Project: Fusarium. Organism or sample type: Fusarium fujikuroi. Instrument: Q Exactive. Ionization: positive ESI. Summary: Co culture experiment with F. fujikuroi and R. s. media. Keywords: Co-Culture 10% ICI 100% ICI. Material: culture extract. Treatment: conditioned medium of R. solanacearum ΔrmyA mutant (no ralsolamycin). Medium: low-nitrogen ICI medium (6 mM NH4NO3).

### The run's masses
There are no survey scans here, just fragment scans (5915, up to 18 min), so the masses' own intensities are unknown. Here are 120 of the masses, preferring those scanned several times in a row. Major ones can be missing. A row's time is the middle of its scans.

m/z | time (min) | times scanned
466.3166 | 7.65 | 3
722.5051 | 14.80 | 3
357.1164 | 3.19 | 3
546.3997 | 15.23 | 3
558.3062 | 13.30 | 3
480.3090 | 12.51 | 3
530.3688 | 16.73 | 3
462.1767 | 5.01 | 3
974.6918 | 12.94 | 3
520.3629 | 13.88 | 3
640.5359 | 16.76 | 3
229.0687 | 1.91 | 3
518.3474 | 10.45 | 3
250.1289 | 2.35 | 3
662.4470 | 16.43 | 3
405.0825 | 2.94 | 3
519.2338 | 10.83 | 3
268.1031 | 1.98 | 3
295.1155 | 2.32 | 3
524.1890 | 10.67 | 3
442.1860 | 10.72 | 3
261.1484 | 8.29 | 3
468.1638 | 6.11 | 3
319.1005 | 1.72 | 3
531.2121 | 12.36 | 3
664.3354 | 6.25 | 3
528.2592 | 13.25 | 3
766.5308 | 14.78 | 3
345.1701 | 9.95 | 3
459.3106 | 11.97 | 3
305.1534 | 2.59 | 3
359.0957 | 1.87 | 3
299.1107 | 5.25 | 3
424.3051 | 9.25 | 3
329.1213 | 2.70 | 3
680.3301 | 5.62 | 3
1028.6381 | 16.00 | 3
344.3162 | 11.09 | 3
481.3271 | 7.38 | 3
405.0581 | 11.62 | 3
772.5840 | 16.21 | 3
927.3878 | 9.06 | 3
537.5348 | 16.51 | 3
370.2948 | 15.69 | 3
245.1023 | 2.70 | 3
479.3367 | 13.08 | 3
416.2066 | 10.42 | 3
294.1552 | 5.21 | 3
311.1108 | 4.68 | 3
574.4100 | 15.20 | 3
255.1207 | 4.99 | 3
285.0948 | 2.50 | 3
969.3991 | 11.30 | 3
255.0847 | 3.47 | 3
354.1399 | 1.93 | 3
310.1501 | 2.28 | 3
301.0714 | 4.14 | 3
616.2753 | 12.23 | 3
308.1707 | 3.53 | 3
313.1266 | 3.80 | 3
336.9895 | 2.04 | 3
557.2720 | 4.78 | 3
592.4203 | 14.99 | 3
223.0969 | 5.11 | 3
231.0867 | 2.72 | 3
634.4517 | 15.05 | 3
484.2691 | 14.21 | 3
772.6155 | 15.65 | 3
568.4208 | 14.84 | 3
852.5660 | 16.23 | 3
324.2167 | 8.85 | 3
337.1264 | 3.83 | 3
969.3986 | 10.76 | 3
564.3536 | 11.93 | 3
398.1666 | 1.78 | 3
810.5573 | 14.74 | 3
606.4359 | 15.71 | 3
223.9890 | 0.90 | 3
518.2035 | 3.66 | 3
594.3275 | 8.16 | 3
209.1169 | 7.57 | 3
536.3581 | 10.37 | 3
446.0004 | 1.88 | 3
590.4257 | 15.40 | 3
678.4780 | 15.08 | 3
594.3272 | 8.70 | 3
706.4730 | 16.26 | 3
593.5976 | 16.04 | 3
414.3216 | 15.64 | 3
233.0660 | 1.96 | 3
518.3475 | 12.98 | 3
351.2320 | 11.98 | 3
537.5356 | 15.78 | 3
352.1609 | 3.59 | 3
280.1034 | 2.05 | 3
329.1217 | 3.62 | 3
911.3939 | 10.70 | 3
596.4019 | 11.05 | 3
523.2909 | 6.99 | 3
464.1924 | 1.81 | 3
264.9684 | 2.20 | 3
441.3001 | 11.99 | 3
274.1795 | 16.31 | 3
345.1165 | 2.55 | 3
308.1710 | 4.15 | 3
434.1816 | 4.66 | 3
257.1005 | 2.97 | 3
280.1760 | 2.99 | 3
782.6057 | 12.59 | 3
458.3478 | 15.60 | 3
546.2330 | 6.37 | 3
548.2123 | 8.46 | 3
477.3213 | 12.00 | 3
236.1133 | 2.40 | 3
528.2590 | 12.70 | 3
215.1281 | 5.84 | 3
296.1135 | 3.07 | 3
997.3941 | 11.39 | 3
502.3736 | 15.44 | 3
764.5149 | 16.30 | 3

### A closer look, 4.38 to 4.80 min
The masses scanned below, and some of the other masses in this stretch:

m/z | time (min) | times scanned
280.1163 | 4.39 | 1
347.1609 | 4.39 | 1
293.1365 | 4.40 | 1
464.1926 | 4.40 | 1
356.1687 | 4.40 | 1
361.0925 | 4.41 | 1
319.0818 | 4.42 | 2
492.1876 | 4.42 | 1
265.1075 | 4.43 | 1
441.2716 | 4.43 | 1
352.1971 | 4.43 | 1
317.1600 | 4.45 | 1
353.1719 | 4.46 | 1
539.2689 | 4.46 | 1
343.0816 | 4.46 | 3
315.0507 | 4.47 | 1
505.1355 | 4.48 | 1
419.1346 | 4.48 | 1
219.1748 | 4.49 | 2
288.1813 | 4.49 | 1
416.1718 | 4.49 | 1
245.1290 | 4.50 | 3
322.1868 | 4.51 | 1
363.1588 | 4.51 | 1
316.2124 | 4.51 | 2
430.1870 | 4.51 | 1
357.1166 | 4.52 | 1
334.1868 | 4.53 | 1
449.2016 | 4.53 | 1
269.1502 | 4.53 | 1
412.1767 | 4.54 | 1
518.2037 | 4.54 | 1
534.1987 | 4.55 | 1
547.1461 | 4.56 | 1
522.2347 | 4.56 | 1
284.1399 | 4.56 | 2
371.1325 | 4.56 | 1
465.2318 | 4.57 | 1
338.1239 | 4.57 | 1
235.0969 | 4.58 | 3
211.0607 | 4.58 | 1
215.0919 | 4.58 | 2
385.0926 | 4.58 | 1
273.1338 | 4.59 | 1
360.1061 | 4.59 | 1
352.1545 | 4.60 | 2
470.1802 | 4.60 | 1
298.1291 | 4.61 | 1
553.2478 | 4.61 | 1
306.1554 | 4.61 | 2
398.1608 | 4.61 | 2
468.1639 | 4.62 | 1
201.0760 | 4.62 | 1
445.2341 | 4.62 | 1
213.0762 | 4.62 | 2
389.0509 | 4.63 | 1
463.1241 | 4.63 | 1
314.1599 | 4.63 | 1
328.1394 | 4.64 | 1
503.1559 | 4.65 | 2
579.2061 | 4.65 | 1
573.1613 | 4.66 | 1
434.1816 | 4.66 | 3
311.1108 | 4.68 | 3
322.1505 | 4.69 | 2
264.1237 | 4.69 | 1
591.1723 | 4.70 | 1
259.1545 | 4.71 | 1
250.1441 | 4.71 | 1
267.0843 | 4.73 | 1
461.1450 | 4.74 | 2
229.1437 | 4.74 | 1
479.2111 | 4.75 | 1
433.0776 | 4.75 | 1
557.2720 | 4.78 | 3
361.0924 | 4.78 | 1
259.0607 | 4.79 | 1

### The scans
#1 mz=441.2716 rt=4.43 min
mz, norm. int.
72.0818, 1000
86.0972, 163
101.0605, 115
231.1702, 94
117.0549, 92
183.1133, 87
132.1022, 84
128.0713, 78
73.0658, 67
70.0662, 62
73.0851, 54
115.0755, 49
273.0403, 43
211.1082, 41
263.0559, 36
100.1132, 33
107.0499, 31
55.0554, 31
Likely formula C21H36N4O6 ([M+H]+, ion C21H37N4O6+). Estimated probability 0.83.
Structure candidates for C21H36N4O6 [M+H]+, most likely first: 0.13 CC(C)CC(NC(=O)C(NC(=O)C(NC(=O)C1CCC(=O)N1)C(C)C)C(C)C)C(=O)O (in silico); 0.09 CCC(C)C(NC(=O)C(NC(=O)C(NC(=O)C1CCC(=O)N1)C(C)C)C(C)C)C(=O)O (in silico); 0.78 not listed
Peak formulas, by exact mass: 70.0662: C4H8N+; 72.0818: C4H10N+; 73.0658: C4H9O+; 86.0972: C5H12N+; 101.0605: C5H9O2+; 115.0755: C6H11O2+; 117.0549: C5H9O3+; 128.0713: C6H10NO2+; 132.1022: C6H14NO2+; 183.1133: C9H15N2O2+; 211.1082: C10H15N2O3+; 231.1702: C11H23N2O3+

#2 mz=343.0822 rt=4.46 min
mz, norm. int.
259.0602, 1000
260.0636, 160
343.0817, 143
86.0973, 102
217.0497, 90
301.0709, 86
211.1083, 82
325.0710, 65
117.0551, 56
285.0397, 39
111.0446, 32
Small ions: 117.0551 C5H9O3+, 86.0973 C5H12N+.

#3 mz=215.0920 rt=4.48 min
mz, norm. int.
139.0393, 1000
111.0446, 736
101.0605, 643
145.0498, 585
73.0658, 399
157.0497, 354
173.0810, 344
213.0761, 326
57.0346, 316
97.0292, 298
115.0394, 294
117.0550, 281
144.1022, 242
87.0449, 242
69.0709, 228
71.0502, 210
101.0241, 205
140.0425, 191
Small ions: 139.0393 C7H7O3+, 117.0550 C5H9O3+, 115.0394 C5H7O3+, 111.0446 C6H7O2+, 101.0605 C5H9O2+, 101.0241 C4H5O3+, 97.0292 C5H5O2+, 87.0449 C4H7O2+.

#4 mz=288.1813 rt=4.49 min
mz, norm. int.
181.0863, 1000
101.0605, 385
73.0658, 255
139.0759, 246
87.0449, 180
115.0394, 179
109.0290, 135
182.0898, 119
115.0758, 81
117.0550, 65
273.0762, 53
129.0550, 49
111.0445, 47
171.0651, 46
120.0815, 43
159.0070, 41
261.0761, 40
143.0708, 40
Formula candidates: C14H26NO5+, score 0.14. Small ions: 117.0550 C5H9O3+, 115.0758 C6H11O2+, 115.0394 C5H7O3+, 101.0605 C5H9O2+, 87.0449 C4H7O2+.

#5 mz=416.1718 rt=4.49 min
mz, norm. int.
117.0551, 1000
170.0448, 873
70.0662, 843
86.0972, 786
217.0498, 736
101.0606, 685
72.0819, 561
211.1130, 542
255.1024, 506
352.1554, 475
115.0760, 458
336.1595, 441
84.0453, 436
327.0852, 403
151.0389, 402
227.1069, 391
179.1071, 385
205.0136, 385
Small ions: 117.0551 C5H9O3+, 115.0760 C6H11O2+, 101.0606 C5H9O2+, 86.0972 C5H12N+, 84.0453 C4H6NO+. Often a marker: 86.0972 (leucine or isoleucine immonium), 84.0453 (glutamate or glutamine fragment); isomers are possible.

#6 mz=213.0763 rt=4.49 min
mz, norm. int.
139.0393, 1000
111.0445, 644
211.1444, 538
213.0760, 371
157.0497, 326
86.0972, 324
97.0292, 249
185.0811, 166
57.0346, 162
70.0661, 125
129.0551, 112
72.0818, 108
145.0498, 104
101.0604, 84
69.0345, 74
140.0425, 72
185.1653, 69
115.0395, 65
Neutral losses: CO to 185.0811. Small ions: 139.0393 C7H7O3+, 129.0551 C6H9O3+, 115.0395 C5H7O3+, 111.0445 C6H7O2+, 101.0604 C5H9O2+, 97.0292 C5H5O2+.

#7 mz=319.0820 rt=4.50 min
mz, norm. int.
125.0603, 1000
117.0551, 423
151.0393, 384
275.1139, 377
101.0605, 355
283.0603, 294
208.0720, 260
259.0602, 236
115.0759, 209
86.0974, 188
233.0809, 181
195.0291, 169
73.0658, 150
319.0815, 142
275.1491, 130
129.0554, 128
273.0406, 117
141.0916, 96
Neutral losses: C2H6O to 273.0406. Small ions: 129.0554 C6H9O3+, 125.0603 C7H9O2+, 117.0551 C5H9O3+, 115.0759 C6H11O2+, 101.0605 C5H9O2+, 86.0974 C5H12N+. Often a marker: 86.0974 (leucine or isoleucine immonium); isomers are possible.

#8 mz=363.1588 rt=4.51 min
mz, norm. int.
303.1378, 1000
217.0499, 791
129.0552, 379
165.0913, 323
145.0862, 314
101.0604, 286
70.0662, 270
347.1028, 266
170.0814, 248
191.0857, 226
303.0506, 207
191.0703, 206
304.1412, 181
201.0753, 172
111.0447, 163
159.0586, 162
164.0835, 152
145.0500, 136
Formula only (level 4): ion C23H23O4+; adduct uncertain.
Peak formulas, by exact mass: 101.0604: C5H9O2+; 111.0447: C6H7O2+; 129.0552: C6H9O3+; 145.0500: C6H9O4+; 145.0862: C7H13O3+; 164.0835: C10H12O2+•; 165.0913: C10H13O2+; 191.0703: C11H11O3+; 191.0857: C15H11+; 217.0499: C12H9O4+; 303.1378: C21H19O2+

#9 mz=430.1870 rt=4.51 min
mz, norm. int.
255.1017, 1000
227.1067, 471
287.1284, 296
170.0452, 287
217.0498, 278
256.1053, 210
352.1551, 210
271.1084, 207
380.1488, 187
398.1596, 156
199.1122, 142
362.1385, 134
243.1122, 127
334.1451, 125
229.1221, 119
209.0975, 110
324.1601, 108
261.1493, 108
Reads as metal adduct ion. Estimated probability 0.67.

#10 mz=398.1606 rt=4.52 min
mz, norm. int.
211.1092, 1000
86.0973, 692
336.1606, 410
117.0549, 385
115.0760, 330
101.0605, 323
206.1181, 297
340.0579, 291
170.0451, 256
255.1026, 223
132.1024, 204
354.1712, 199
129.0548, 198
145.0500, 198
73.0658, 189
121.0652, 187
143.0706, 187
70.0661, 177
Tentative composition C22H24NO6+. A better scan would help confirm this. Estimated probability 0.65.
Structure candidates for C22H23NO6 [M+H]+, most likely first: 0.06 CCCCC(NC(=O)COc1ccc2c(oc(=O)c3ccccc32)c1C)C(=O)O; 0.05 CCC(C)C(NC(=O)COc1ccc2c(oc(=O)c3ccccc32)c1C)C(=O)O; 0.89 not listed
Peak formulas, by exact mass: 70.0661: C4H8N+; 73.0658: C4H9O+; 86.0973: C5H12N+; 101.0605: C5H9O2+; 115.0760: C6H11O2+; 117.0549: C5H9O3+; 121.0652: C8H9O+; 129.0548: C6H9O3+; 132.1024: C6H14NO2+; 143.0706: C7H11O3+; 145.0500: C6H9O4+; 170.0451: C7H8NO4+; 206.1181: C12H16NO2+; 255.1026: C16H15O3+; 336.1606: C21H22NO3+; 354.1712: C21H24NO4+

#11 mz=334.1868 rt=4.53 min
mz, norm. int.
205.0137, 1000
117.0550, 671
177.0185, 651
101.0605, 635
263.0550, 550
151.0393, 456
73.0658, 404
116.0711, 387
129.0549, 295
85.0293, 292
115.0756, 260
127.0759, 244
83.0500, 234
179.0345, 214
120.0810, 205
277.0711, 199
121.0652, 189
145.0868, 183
Small ions: 145.0868 C7H13O3+, 129.0549 C6H9O3+, 127.0759 C7H11O2+, 121.0652 C8H9O+, 120.0810 C8H10N+, 117.0550 C5H9O3+, 116.0711 C5H10NO2+, 115.0756 C6H11O2+, 101.0605 C5H9O2+, 85.0293 C4H5O2+, 83.0500 C5H7O+. Often a marker: 120.0810 (phenylalanine immonium); isomers are possible.

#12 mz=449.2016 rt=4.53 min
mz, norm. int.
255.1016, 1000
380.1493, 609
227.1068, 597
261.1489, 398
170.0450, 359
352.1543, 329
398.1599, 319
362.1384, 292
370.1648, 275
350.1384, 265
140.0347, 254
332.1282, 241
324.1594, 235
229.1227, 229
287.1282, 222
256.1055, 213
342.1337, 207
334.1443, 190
Reads as metal adduct ion. Estimated probability 0.55.

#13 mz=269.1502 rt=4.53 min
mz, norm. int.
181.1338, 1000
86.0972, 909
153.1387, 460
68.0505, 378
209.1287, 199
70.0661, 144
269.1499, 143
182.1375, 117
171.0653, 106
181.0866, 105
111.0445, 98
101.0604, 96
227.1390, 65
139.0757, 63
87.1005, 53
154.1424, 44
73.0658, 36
Likely formula C13H20N2O4 ([M+H]+, ion C13H21N2O4+). Estimated probability 0.79.
Peak formulas, by exact mass: 68.0505: C4H6N+; 70.0661: C4H8N+; 86.0972: C5H12N+; 101.0604: C5H9O2+; 111.0445: C6H7O2+; 139.0757: C8H11O2+; 153.1387: C9H17N2+; 171.0653: C8H11O4+; 181.0866: C10H13O3+; 181.1338: C10H17N2O+; 209.1287: C11H17N2O2+; 227.1390: C11H19N2O3+; 269.1499: precursor

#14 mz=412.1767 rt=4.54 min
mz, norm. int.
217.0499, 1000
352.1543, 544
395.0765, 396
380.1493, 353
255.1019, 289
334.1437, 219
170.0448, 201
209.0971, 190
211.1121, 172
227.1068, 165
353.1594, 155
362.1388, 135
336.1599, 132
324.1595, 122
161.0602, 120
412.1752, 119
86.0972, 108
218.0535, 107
Neutral losses: C8H13NO5 to 209.0971. Small ions: 86.0972 C5H12N+.

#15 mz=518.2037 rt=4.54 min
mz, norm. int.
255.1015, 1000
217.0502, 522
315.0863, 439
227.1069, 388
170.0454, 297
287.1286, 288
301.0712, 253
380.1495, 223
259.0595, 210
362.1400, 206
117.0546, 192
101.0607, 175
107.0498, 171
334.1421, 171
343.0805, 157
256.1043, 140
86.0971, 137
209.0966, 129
Small ions: 117.0546 C5H9O3+, 107.0498 C7H7O+, 101.0607 C5H9O2+, 86.0971 C5H12N+.

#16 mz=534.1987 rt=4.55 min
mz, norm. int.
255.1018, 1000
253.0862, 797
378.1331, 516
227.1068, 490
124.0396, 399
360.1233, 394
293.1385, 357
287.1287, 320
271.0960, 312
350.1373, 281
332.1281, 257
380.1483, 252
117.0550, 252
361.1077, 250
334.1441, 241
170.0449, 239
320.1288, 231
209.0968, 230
Small ions: 124.0396 C6H6NO2+, 117.0550 C5H9O3+.

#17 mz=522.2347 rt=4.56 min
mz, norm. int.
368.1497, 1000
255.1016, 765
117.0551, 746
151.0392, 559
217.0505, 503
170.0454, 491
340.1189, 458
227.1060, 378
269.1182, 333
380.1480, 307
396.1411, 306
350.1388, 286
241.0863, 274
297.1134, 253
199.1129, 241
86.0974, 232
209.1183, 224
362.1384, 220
Small ions: 117.0551 C5H9O3+, 86.0974 C5H12N+. Often a marker: 86.0974 (leucine or isoleucine immonium); isomers are possible.

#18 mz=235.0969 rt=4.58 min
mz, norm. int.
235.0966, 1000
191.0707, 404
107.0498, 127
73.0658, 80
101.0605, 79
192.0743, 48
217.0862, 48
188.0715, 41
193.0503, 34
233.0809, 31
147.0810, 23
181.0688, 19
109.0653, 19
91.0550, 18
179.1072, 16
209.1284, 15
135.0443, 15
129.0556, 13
Likely formula C13H14O4 ([M+H]+, ion C13H15O4+). Estimated probability 0.85.
Peak formulas, by exact mass: 73.0658: C4H9O+; 91.0550: C7H7+; 101.0605: C5H9O2+; 107.0498: C7H7O+; 109.0653: C7H9O+; 147.0810: C10H11O+; 191.0707: C11H11O3+; 193.0503: C10H9O4+; 217.0862: C13H13O3+; 235.0966: precursor

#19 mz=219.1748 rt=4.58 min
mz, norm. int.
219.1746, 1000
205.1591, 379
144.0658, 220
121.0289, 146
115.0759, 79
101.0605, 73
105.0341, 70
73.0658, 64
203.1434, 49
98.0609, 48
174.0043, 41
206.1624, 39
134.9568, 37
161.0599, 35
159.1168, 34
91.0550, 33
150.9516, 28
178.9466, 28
Tentative composition C15H23O+. A better scan would help confirm this.

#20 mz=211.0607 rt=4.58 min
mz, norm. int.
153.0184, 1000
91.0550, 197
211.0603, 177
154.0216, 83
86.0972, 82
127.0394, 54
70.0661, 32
Likely formula C10H10O5 ([M+H]+, ion C10H11O5+). Estimated probability 0.96.
Peak formulas, by exact mass: 91.0550: C7H7+; 127.0394: C6H7O3+; 153.0184: C7H5O4+; 211.0603: precursor

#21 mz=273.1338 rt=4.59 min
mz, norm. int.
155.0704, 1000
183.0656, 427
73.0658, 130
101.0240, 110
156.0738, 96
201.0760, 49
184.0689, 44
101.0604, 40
Formula candidates: C13H21O6+, score 0.83. If right, neutral C13H20O6, [M+H]+. Under C13H21O6+: peaks explained: 201.0760 C9H13O5+, 183.0656 C9H11O4+, 155.0704 C8H11O3+, 101.0604 C5H9O2+, 101.0240 C4H5O3+, 73.0658 C4H9O+.

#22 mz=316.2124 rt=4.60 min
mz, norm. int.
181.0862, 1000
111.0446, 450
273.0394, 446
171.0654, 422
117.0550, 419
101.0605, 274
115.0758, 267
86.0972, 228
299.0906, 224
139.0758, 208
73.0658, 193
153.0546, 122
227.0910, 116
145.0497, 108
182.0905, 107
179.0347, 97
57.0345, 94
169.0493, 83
Small ions: 117.0550 C5H9O3+, 115.0758 C6H11O2+, 111.0446 C6H7O2+, 101.0605 C5H9O2+, 86.0972 C5H12N+. Often a marker: 86.0972 (leucine or isoleucine immonium); isomers are possible.

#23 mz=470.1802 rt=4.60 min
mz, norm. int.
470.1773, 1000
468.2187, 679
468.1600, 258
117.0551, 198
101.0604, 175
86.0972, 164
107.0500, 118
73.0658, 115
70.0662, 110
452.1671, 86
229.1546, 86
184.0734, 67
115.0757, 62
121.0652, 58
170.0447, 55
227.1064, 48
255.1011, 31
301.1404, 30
Small ions: 121.0652 C8H9O+, 117.0551 C5H9O3+, 115.0757 C6H11O2+, 107.0500 C7H7O+, 101.0604 C5H9O2+, 86.0972 C5H12N+.

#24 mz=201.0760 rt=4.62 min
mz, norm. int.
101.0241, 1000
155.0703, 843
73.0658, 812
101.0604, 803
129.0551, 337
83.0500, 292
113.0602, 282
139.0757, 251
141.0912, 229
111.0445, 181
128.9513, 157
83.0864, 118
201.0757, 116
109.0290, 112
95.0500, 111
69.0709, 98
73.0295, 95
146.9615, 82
Tentative composition C9H13O5+. Estimated probability 0.82.
Peak formulas, by exact mass: 69.0709: C5H9+; 73.0295: C3H5O2+; 73.0658: C4H9O+; 83.0500: C5H7O+; 83.0864: C6H11+; 95.0500: C6H7O+; 101.0241: C4H5O3+; 101.0604: C5H9O2+; 109.0290: C6H5O2+; 111.0445: C6H7O2+; 113.0602: C6H9O2+; 129.0551: C6H9O3+; 139.0757: C8H11O2+; 155.0703: C8H11O3+; 201.0757: precursor

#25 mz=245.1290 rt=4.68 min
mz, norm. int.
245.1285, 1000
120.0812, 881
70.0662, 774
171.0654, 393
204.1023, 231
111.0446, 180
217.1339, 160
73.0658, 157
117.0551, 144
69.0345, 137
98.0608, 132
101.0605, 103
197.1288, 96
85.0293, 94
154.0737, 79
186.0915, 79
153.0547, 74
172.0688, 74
[M+H]+ of C14H16N2O2; probably cyclo(L-Phe-D-Pro), O=C1NC(Cc2ccccc2)C(=O)N2CCCC12 or a near isomer. Estimated probability 0.77.
Peak formulas, by exact mass: 69.0345: C4H5O+; 70.0662: C4H8N+; 73.0658: C4H9O+; 85.0293: C4H5O2+; 98.0608: C5H8NO+; 101.0605: C5H9O2+; 111.0446: C6H7O2+; 120.0812: C8H10N+; 186.0915: C12H12NO+; 204.1023: C12H14NO2+; 217.1339: C13H17N2O+; 245.1285: precursor

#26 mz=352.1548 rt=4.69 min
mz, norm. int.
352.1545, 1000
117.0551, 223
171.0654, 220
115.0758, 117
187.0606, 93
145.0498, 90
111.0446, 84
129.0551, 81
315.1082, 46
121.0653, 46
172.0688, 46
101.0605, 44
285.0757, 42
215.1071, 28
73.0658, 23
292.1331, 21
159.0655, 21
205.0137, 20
Formula candidates: C21H22NO4+, score 0.62. Under C21H22NO4+: assigned ions: 292.1331 C19H18NO2+, 215.1071 C14H15O2+, 171.0654 C8H11O4+, 159.0655 C7H11O4+, 145.0498 C6H9O4+, 129.0551 C6H9O3+, 121.0653 C8H9O+, 117.0551 C5H9O3+, 115.0758 C6H11O2+, 111.0446 C6H7O2+, 101.0605 C5H9O2+, 73.0658 C4H9O+.

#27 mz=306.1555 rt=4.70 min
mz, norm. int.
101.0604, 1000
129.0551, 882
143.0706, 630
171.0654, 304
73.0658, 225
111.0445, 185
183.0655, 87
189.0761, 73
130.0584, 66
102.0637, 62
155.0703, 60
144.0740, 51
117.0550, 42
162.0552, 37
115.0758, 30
Tentative composition C13H24NO7+. Estimated probability 0.59.
Peak formulas, by exact mass: 73.0658: C4H9O+; 101.0604: C5H9O2+; 111.0445: C6H7O2+; 117.0550: C5H9O3+; 129.0551: C6H9O3+; 143.0706: C7H11O3+; 155.0703: C8H11O3+; 171.0654: C8H11O4+; 189.0761: C8H13O5+

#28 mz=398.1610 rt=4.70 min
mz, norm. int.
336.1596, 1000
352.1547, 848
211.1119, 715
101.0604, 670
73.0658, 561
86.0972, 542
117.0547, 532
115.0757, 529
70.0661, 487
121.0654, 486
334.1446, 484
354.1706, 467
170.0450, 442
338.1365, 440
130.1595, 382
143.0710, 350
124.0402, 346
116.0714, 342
Tentative composition C22H24NO6+. Estimated probability 0.61.
Peak formulas, by exact mass: 70.0661: C4H8N+; 73.0658: C4H9O+; 86.0972: C5H12N+; 101.0604: C5H9O2+; 115.0757: C6H11O2+; 116.0714: C5H10NO2+; 117.0547: C5H9O3+; 121.0654: C8H9O+; 124.0402: C6H6NO2+; 143.0710: C7H11O3+; 170.0450: C7H8NO4+; 211.1119: C15H15O+; 334.1446: C21H20NO3+; 336.1596: C21H22NO3+; 352.1547: C21H22NO4+; 354.1706: C21H24NO4+

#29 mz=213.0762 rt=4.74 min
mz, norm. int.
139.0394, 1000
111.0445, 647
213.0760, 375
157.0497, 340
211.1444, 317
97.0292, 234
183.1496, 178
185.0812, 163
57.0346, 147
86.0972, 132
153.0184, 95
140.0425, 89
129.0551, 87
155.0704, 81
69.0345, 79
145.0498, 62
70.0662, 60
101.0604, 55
Neutral losses: CO to 185.0812. Small ions: 139.0394 C7H7O3+, 129.0551 C6H9O3+, 111.0445 C6H7O2+, 101.0604 C5H9O2+, 97.0292 C5H5O2+.

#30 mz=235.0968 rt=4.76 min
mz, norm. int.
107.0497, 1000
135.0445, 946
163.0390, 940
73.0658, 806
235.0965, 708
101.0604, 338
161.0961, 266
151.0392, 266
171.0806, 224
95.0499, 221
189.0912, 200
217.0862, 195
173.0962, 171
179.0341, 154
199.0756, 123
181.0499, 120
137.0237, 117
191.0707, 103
Composition C13H15O4+; not identified further. Estimated probability 0.98.
Peak formulas, by exact mass: 73.0658: C4H9O+; 95.0499: C6H7O+; 101.0604: C5H9O2+; 107.0497: C7H7O+; 135.0445: C8H7O2+; 137.0237: C7H5O3+; 151.0392: C8H7O3+; 161.0961: C11H13O+; 163.0390: C9H7O3+; 171.0806: C12H11O+; 173.0962: C12H13O+; 179.0341: C9H7O4+; 181.0499: C9H9O4+; 189.0912: C12H13O2+; 191.0707: C11H11O3+; 199.0756: C13H11O2+; 217.0862: C13H13O3+; 235.0965: precursor

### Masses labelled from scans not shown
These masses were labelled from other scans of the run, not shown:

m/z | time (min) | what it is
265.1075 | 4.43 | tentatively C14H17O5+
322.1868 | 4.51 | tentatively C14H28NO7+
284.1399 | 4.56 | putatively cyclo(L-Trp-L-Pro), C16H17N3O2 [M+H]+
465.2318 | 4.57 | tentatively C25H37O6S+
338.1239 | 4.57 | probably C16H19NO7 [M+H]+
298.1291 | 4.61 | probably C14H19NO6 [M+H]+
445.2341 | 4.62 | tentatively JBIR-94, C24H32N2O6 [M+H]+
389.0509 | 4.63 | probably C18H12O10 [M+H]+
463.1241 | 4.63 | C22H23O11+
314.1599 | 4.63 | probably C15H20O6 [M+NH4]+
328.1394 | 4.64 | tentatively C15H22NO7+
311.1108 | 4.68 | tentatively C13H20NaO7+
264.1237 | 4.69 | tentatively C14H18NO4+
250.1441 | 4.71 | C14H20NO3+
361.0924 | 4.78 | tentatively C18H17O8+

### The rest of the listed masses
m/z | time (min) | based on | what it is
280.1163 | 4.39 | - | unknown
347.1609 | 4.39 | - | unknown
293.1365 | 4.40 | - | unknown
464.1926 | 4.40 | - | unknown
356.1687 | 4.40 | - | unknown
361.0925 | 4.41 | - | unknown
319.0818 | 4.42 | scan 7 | unknown
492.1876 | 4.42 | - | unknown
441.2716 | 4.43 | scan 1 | probably C21H36N4O6 [M+H]+
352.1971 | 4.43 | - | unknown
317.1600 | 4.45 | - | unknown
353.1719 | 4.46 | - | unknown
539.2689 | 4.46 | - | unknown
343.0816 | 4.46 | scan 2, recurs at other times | unknown (perhaps background, or a peak's tail)
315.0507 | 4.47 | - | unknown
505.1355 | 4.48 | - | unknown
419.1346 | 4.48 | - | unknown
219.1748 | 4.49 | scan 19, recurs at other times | tentatively C15H23O+ (perhaps background, or a peak's tail)
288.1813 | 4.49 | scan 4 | unknown
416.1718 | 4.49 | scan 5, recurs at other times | unknown (perhaps background, or a peak's tail)
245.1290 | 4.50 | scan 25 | likely cyclo(L-Phe-D-Pro) or an isomer, C14H16N2O2 [M+H]+
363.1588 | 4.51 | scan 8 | C23H23O4+
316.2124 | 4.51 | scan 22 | unknown
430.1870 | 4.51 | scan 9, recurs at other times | probably a metal adduct ion (perhaps background, or a peak's tail)
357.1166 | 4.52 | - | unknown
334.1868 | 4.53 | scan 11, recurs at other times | unknown (perhaps background, or a peak's tail)
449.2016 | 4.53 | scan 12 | probably a metal adduct ion
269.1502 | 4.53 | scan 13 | probably C13H20N2O4 [M+H]+
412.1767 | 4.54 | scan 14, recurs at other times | unknown (perhaps background, or a peak's tail)
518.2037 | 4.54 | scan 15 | unknown
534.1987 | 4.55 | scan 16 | unknown
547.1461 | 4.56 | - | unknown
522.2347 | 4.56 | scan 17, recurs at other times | unknown (perhaps background, or a peak's tail)
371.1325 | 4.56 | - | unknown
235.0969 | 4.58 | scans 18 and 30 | probably C13H14O4 [M+H]+
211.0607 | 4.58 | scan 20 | probably C10H10O5 [M+H]+
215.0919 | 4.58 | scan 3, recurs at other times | unknown (perhaps background, or a peak's tail)
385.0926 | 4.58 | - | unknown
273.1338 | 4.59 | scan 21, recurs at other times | unknown (perhaps background, or a peak's tail)
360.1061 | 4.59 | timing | probably [M+Na]+ of the molecule that gives 338.1239 (C16H19NO7)
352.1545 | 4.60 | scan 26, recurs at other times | unknown (perhaps background, or a peak's tail)
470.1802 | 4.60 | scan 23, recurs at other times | unknown (perhaps background, or a peak's tail)
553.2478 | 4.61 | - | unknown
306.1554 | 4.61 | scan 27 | tentatively C13H24NO7+
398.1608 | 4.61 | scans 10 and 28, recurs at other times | tentatively C22H24NO6+ (perhaps background, or a peak's tail)
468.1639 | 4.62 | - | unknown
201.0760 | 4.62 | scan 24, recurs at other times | tentatively C9H13O5+ (perhaps background, or a peak's tail)
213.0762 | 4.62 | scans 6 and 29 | unknown
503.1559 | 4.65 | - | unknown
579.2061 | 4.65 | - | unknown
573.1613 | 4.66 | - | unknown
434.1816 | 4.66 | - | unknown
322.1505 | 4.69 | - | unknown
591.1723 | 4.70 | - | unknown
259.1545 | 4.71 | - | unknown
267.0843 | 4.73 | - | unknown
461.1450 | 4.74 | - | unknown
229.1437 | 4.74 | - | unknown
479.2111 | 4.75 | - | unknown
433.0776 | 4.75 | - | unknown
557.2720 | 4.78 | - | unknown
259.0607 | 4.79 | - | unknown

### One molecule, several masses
- At 4.57 min, 2 masses probably come from one molecule, C16H19NO7: 338.1239 [M+H]+ and 360.1061 [M+Na]+.